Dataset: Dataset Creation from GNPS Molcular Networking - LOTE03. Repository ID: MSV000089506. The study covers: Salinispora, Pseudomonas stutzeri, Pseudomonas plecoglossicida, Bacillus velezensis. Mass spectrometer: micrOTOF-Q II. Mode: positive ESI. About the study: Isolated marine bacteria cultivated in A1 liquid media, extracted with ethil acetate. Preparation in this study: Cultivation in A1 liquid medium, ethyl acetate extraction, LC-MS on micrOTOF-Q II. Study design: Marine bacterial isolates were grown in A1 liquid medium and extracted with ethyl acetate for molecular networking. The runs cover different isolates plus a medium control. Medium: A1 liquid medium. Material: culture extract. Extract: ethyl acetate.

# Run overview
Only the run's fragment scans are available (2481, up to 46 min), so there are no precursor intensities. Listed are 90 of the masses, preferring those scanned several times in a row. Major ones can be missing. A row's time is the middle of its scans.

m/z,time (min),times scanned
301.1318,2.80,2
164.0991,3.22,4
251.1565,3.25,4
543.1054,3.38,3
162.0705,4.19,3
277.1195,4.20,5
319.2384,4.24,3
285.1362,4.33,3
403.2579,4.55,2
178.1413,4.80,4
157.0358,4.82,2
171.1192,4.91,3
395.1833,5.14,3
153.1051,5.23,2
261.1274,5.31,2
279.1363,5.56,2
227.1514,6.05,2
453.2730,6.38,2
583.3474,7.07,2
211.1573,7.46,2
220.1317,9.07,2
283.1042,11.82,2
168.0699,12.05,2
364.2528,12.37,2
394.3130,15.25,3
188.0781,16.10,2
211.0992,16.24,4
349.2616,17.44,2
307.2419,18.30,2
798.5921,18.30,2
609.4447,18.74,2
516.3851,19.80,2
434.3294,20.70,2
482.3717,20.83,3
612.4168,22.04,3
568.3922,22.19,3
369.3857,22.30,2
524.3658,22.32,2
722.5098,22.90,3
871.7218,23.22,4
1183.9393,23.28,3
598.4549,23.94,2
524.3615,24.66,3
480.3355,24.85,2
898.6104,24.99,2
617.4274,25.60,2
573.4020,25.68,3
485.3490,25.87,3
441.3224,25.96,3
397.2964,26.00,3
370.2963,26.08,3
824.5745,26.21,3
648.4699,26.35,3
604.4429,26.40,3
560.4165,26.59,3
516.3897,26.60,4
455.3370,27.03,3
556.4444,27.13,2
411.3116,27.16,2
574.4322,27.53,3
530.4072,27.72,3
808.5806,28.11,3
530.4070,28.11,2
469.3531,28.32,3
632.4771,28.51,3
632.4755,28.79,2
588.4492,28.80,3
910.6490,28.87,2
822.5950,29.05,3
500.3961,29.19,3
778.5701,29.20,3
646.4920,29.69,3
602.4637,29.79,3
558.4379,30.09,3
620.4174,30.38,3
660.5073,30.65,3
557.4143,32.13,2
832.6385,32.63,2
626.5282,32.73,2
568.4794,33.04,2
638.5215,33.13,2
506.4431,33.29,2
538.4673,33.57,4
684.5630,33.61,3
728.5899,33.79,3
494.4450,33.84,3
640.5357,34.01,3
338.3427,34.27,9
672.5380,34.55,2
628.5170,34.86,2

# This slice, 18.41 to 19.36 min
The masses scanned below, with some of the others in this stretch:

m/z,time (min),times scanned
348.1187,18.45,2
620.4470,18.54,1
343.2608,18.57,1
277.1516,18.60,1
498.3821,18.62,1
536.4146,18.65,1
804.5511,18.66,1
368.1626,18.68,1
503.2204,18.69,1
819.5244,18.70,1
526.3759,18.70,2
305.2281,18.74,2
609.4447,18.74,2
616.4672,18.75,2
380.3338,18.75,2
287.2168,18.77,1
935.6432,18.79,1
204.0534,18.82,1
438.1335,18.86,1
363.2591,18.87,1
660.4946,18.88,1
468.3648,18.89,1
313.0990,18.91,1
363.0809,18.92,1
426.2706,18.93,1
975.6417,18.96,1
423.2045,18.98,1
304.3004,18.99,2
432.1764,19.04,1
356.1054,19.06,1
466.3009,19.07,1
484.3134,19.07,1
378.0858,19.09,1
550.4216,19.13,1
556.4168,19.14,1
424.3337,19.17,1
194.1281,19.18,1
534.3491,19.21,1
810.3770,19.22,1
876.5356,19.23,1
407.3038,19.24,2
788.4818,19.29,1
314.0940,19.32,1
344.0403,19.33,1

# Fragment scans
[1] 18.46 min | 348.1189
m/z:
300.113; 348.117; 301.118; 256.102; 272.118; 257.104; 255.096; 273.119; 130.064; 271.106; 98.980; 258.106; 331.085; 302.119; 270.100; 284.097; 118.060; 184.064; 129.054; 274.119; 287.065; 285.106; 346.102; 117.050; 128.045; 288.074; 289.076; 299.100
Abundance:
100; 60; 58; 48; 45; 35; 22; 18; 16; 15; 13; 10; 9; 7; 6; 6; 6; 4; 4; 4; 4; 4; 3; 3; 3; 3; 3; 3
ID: Losses from the precursor: CH4S to 300.113. Formula: undetermined. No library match.

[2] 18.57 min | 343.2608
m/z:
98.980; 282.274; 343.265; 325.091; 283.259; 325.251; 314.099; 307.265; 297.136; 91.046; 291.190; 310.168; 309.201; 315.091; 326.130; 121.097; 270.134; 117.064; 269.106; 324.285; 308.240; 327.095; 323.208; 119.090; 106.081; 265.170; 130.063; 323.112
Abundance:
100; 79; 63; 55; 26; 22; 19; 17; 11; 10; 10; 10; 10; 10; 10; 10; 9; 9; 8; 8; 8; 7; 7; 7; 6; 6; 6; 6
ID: Losses from the precursor: H2O to 325.251. Small ions: 117.064 C4H9N2O2+. Formula: undetermined. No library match.

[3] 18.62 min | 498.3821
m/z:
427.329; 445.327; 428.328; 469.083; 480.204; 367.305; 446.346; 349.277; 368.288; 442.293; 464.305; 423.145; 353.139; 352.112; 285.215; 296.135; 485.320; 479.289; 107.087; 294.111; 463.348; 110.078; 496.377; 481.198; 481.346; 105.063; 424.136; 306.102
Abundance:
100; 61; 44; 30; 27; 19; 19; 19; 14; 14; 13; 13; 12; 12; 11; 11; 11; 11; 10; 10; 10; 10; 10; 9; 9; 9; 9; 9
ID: Ion formula probably C28H52NO6+. Confidence 0.76. Class: Steroids and steroid derivatives.
Peak formulas, by exact mass: m/z 107.087 C8H11+ | m/z 445.327 C28H45O4+ (loss of 2 H2O + NH3) | m/z 446.346 C24H48NO6+ (loss of C4H4)

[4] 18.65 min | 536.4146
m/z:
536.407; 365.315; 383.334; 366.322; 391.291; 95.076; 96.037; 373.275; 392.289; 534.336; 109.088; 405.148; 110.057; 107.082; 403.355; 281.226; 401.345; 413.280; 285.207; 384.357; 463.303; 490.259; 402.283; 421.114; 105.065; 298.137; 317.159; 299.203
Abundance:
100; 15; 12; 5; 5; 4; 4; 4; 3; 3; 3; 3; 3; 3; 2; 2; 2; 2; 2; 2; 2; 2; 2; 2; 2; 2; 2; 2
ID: Small ions: 105.065 C3H9N2O2+. Formula: undetermined. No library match.

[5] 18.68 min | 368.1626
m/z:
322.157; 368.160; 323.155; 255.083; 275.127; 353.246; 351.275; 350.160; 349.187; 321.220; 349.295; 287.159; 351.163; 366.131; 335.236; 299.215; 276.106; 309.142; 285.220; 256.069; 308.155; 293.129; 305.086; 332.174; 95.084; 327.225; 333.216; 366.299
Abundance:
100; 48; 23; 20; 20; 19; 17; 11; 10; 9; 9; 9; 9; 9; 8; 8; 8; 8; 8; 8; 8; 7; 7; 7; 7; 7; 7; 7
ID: C20H22N3O4+; most likely C20H21N3O4 as [M+H]+. No structure assigned. Confidence 0.71.
Possible structures for C20H21N3O4 [M+H]+ (probability): Neocitrullamon, NC(CCCN1C(=O)NC(c2ccccc2)(c2ccccc2)C1=O)C(=O)O (0.47) | other (0.53)
Peak formulas, by exact mass: m/z 95.084 C7H11+ | m/z 255.083 C19H11O+ | m/z 256.069 C13H10N3O3+ | m/z 275.127 C16H19O4+ (loss of C4H3N3) | m/z 293.129 C18H17N2O2+ (loss of C2H5NO2) | m/z 322.157 C19H20N3O2+ (loss of CH2O2) | m/z 368.160 precursor

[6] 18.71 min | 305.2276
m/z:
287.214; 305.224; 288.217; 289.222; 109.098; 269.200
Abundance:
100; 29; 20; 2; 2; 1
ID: Ranked ion formulas (unconfirmed): C16H34O3P+ 0.32; C15H33N2O2S+ 0.10. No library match.

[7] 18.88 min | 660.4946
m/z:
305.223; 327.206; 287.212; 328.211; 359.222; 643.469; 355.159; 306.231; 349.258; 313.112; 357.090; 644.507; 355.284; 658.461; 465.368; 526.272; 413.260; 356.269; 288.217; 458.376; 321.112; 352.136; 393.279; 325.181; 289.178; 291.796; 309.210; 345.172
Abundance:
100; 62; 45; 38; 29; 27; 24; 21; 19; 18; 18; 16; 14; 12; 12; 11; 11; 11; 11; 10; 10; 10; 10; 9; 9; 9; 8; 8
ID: Losses from the precursor: NH3 to 643.469. Ranked ion formulas (unconfirmed): C36H71NO7P+ 0.36. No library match.

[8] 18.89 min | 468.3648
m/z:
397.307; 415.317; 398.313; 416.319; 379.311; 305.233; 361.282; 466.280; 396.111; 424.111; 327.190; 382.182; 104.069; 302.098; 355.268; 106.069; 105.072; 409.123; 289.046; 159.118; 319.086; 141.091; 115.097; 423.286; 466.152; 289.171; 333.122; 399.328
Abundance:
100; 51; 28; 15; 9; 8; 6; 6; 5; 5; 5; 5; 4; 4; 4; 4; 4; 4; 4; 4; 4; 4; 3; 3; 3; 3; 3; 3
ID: Formula: undetermined. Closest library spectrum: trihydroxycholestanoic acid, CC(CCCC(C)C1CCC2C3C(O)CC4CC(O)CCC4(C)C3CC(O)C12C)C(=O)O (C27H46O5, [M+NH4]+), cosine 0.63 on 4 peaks; too weak to name it.

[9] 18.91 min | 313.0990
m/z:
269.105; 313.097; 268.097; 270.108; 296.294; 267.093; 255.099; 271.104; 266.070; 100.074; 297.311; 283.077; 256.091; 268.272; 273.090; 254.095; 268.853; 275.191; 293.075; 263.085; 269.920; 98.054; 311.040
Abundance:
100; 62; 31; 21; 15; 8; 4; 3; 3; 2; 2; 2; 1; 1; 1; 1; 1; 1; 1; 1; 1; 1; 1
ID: Ranked ion formulas (unconfirmed): C20H13N2O2+ 0.63. The first would be C20H12N2O2 as [M+H]+. Assuming C20H13N2O2+: peaks explained: 269.105 C19H13N2+, 267.093 C19H11N2+. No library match.

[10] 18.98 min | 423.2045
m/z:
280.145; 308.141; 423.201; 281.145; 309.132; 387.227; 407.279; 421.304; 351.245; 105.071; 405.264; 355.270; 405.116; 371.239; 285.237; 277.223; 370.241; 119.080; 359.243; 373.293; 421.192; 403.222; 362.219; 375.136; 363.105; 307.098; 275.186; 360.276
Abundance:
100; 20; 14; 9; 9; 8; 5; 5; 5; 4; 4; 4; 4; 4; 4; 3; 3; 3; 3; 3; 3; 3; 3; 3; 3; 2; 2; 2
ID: C23H27N4O4+; most likely C23H26N4O4 as [M+H]+. No structure assigned. Confidence 0.91. Class: Carboxylic acids and derivatives. A better scan would help confirm this.
Possible structures for C23H26N4O4 [M+H]+ (probability): CCC(C)C(NC(=O)c1cc2c(cn1)[nH]c1ccccc12)C(=O)N1CCCC1C(=O)O (0.17) | CC(C)CC(NC(=O)c1cc2c(cn1)[nH]c1ccccc12)C(=O)N1CCCC1C(=O)O (0.13) | other (0.70)
Peak formulas, by exact mass: m/z 105.071 C8H9+ | m/z 280.145 C17H18N3O+ | m/z 308.141 C18H18N3O2+ | m/z 309.132 C17H17N4O2+ | m/z 423.201 precursor

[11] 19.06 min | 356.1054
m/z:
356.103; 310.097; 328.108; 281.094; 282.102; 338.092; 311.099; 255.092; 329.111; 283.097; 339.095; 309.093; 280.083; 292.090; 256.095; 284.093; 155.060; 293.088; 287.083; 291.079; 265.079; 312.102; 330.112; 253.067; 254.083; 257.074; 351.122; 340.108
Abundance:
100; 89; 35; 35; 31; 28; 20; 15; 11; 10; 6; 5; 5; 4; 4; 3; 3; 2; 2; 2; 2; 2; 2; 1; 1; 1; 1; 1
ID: C21H14N3O3+; most likely C21H13N3O3 as [M+H]+. No structure assigned. Confidence 0.97.
Possible structures for C21H13N3O3 [M+H]+ (probability): O=C(O)c1cc2c([nH]c3ccccc32)c(=O)c(-c2c[nH]c3ccccc23)n1 (0.33) | Pityriacitrin B, O=C(O)c1cc2c([nH]c3ccccc32)c(C(=O)c2c[nH]c3ccccc23)n1 (0.04) | other (0.63)
Peak formulas, by exact mass: m/z 255.092 C18H11N2+ | m/z 282.102 C19H12N3+ (loss of C2H2O3) | m/z 310.097 C20H12N3O+ (loss of CH2O2) | m/z 328.108 C20H14N3O2+ (loss of CO) | m/z 338.092 C21H12N3O2+ (loss of H2O) | m/z 356.103 precursor

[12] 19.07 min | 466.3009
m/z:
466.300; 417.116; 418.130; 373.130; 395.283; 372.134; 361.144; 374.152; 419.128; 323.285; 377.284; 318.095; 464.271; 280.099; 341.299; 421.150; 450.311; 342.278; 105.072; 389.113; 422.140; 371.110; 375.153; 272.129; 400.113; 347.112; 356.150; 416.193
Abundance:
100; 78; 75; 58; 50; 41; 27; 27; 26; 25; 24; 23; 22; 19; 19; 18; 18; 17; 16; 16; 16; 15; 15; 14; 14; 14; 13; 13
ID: Composition C26H44NO4S+; not identified further. This ion alone may not settle the call. Some main peaks are unassigned, so the spectrum may be mixed.

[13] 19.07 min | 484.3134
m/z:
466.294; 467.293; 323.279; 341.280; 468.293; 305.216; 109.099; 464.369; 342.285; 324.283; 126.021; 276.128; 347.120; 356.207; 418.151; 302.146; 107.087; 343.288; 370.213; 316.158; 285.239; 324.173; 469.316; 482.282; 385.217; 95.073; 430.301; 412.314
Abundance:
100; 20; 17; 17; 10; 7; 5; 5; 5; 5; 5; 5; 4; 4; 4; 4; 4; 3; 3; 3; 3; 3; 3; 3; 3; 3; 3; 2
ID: [M+H]+ of C26H45NO5S; a weak lead is Taurolithocholic acid, CC(CCC(=O)NCCS(=O)(=O)O)C1CCC2C3CCC4CC(O)CCC4(C)C3CCC12C or something close to it. Confidence 0.69. Class: Steroids and steroid derivatives.
Possible structures for C26H45NO5S [M+H]+ (probability): Taurolithocholic acid, CC(CCC(=O)NCCS(=O)(=O)O)C1CCC2C3CCC4CC(O)CCC4(C)C3CCC12C (0.26) | CC(CCC(=O)NCCS(=O)(=O)O)C1CCC2C3C(O)CC4CCCCC4(C)C3CCC12C (0.15) | other (0.59)
Peak formulas, by exact mass: m/z 126.021 C2H8NO3S+ | m/z 276.128 C12H22NO4S+ | m/z 305.216 C16H33O3S+ | m/z 323.279 C21H39S+ | m/z 466.294 C26H44NO4S+ (loss of H2O)

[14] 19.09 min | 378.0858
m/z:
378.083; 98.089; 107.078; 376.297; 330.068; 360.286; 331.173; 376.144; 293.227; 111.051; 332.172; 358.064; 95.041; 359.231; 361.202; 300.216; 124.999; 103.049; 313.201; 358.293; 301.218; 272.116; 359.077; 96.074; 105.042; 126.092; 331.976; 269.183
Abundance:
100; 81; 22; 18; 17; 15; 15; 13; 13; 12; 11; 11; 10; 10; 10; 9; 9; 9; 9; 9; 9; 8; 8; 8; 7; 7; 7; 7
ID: Appears at about the same time as scan 11, and together they fit one molecule, C21H13N3O3, as [M+H]+ there and [M+Na]+ here. The ion is then C21H13N3NaO3+.

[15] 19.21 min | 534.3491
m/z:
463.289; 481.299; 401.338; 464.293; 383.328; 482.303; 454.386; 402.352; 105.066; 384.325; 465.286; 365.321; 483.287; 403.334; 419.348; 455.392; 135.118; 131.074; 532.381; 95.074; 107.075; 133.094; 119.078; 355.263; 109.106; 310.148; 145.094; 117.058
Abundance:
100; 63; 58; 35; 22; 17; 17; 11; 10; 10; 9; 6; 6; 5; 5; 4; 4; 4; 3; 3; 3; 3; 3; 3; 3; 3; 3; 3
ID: C27H52NO7S+; most likely C27H48O7S as [M+NH4]+. No structure assigned. Confidence 0.96. Class: Steroids and steroid derivatives.
Peak formulas, by exact mass: m/z 365.321 C24H45S+ | m/z 384.325 C26H42NO+ | m/z 454.386 C27H52NO4+ (loss of SO3) | m/z 463.289 C27H43O4S+ | m/z 465.286 C23H45O7S+ (loss of C4H7N) | m/z 481.299 C27H45O5S+ (loss of 2 H2O + NH3)

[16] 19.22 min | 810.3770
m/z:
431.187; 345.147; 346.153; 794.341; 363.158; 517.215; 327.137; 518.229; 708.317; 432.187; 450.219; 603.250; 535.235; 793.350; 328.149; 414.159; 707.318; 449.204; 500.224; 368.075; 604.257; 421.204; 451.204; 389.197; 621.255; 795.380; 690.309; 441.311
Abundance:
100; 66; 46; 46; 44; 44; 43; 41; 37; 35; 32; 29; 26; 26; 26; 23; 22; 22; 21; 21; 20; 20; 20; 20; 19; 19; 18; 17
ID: Ion formula probably C36H60NO19+. This ion alone may not settle the call. Confidence 0.51.
Peak formulas, by exact mass: m/z 327.137 C23H19O2+ | m/z 345.147 C23H21O3+ | m/z 346.153 C15H24NO8+ | m/z 363.158 C23H23O4+ | m/z 389.197 C22H29O6+ | m/z 432.187 C19H30NO10+ | m/z 449.204 C20H33O11+ | m/z 450.219 C16H36NO13+ | m/z 451.204 C16H35O14+ | m/z 517.215 C20H37O15+ | m/z 518.229 C23H36NO12+ | m/z 535.235 C24H39O13+ | m/z 603.250 C24H43O17+ | m/z 604.257 C27H42NO14+ | m/z 621.255 C24H45O18+ | m/z 690.309 C35H48NO13+ | m/z 707.318 C32H51O17+ | m/z 708.317 C35H50NO14+ | m/z 793.350 C36H57O19+ (loss of NH3) | m/z 794.341 C35H56NO19+ (loss of CH4)

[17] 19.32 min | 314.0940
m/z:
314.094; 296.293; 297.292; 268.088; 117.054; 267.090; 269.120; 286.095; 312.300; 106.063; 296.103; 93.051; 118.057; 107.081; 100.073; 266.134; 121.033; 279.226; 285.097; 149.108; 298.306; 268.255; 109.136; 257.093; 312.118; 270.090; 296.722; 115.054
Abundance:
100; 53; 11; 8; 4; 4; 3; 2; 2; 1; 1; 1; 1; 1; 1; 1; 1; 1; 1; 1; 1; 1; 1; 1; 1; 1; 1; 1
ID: Losses from the precursor: CH2O2 to 268.088. Small ions: 117.054 C5H9O3+. Formula: undetermined. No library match.

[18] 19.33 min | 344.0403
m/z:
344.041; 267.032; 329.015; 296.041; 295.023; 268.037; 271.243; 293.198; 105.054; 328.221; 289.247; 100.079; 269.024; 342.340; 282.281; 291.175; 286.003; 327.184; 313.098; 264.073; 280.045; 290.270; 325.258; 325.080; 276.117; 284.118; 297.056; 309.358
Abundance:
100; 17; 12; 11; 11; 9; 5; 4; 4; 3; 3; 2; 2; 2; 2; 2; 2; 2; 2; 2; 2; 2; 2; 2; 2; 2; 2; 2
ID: Losses from the precursor: HPO3 to 264.073. Small ions: 105.054 C4H9O3+. Ranked ion formulas (unconfirmed): C16H10NO8+ 0.31. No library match.

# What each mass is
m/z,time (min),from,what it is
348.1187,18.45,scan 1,unknown
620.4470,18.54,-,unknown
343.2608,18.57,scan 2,unknown
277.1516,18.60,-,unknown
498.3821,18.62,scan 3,tentatively C28H52NO6+
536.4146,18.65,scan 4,unknown
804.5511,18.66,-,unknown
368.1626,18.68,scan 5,probably C20H21N3O4 [M+H]+
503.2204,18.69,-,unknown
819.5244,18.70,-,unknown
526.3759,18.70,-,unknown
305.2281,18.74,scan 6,unknown
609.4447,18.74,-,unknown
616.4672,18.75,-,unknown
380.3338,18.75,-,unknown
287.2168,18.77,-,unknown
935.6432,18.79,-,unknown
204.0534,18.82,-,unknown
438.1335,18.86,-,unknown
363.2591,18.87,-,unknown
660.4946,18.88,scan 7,unknown
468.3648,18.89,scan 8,unknown
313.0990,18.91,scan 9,unknown
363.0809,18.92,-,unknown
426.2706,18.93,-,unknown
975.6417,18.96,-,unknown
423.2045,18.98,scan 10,probably C23H26N4O4 [M+H]+
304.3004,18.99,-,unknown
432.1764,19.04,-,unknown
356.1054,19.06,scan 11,probably C21H13N3O3 [M+H]+
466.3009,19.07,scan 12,probably C26H44NO4S+ (the spectrum may be mixed)
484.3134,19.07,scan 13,"tentatively Taurolithocholic acid or an isomer, C26H45NO5S [M+H]+"
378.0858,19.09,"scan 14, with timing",probably [M+Na]+ of the molecule that gives 356.1054 (C21H13N3O3)
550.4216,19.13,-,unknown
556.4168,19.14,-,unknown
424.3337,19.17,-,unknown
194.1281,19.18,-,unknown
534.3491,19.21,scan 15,probably C27H48O7S [M+NH4]+
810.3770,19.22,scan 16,tentatively C36H60NO19+
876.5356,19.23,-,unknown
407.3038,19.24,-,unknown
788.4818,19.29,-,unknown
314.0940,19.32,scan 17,unknown
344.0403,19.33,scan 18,unknown

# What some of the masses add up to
- At 19.06 min, 2 masses probably come from one molecule, C21H13N3O3: 356.1054 [M+H]+ and 378.0858 [M+Na]+.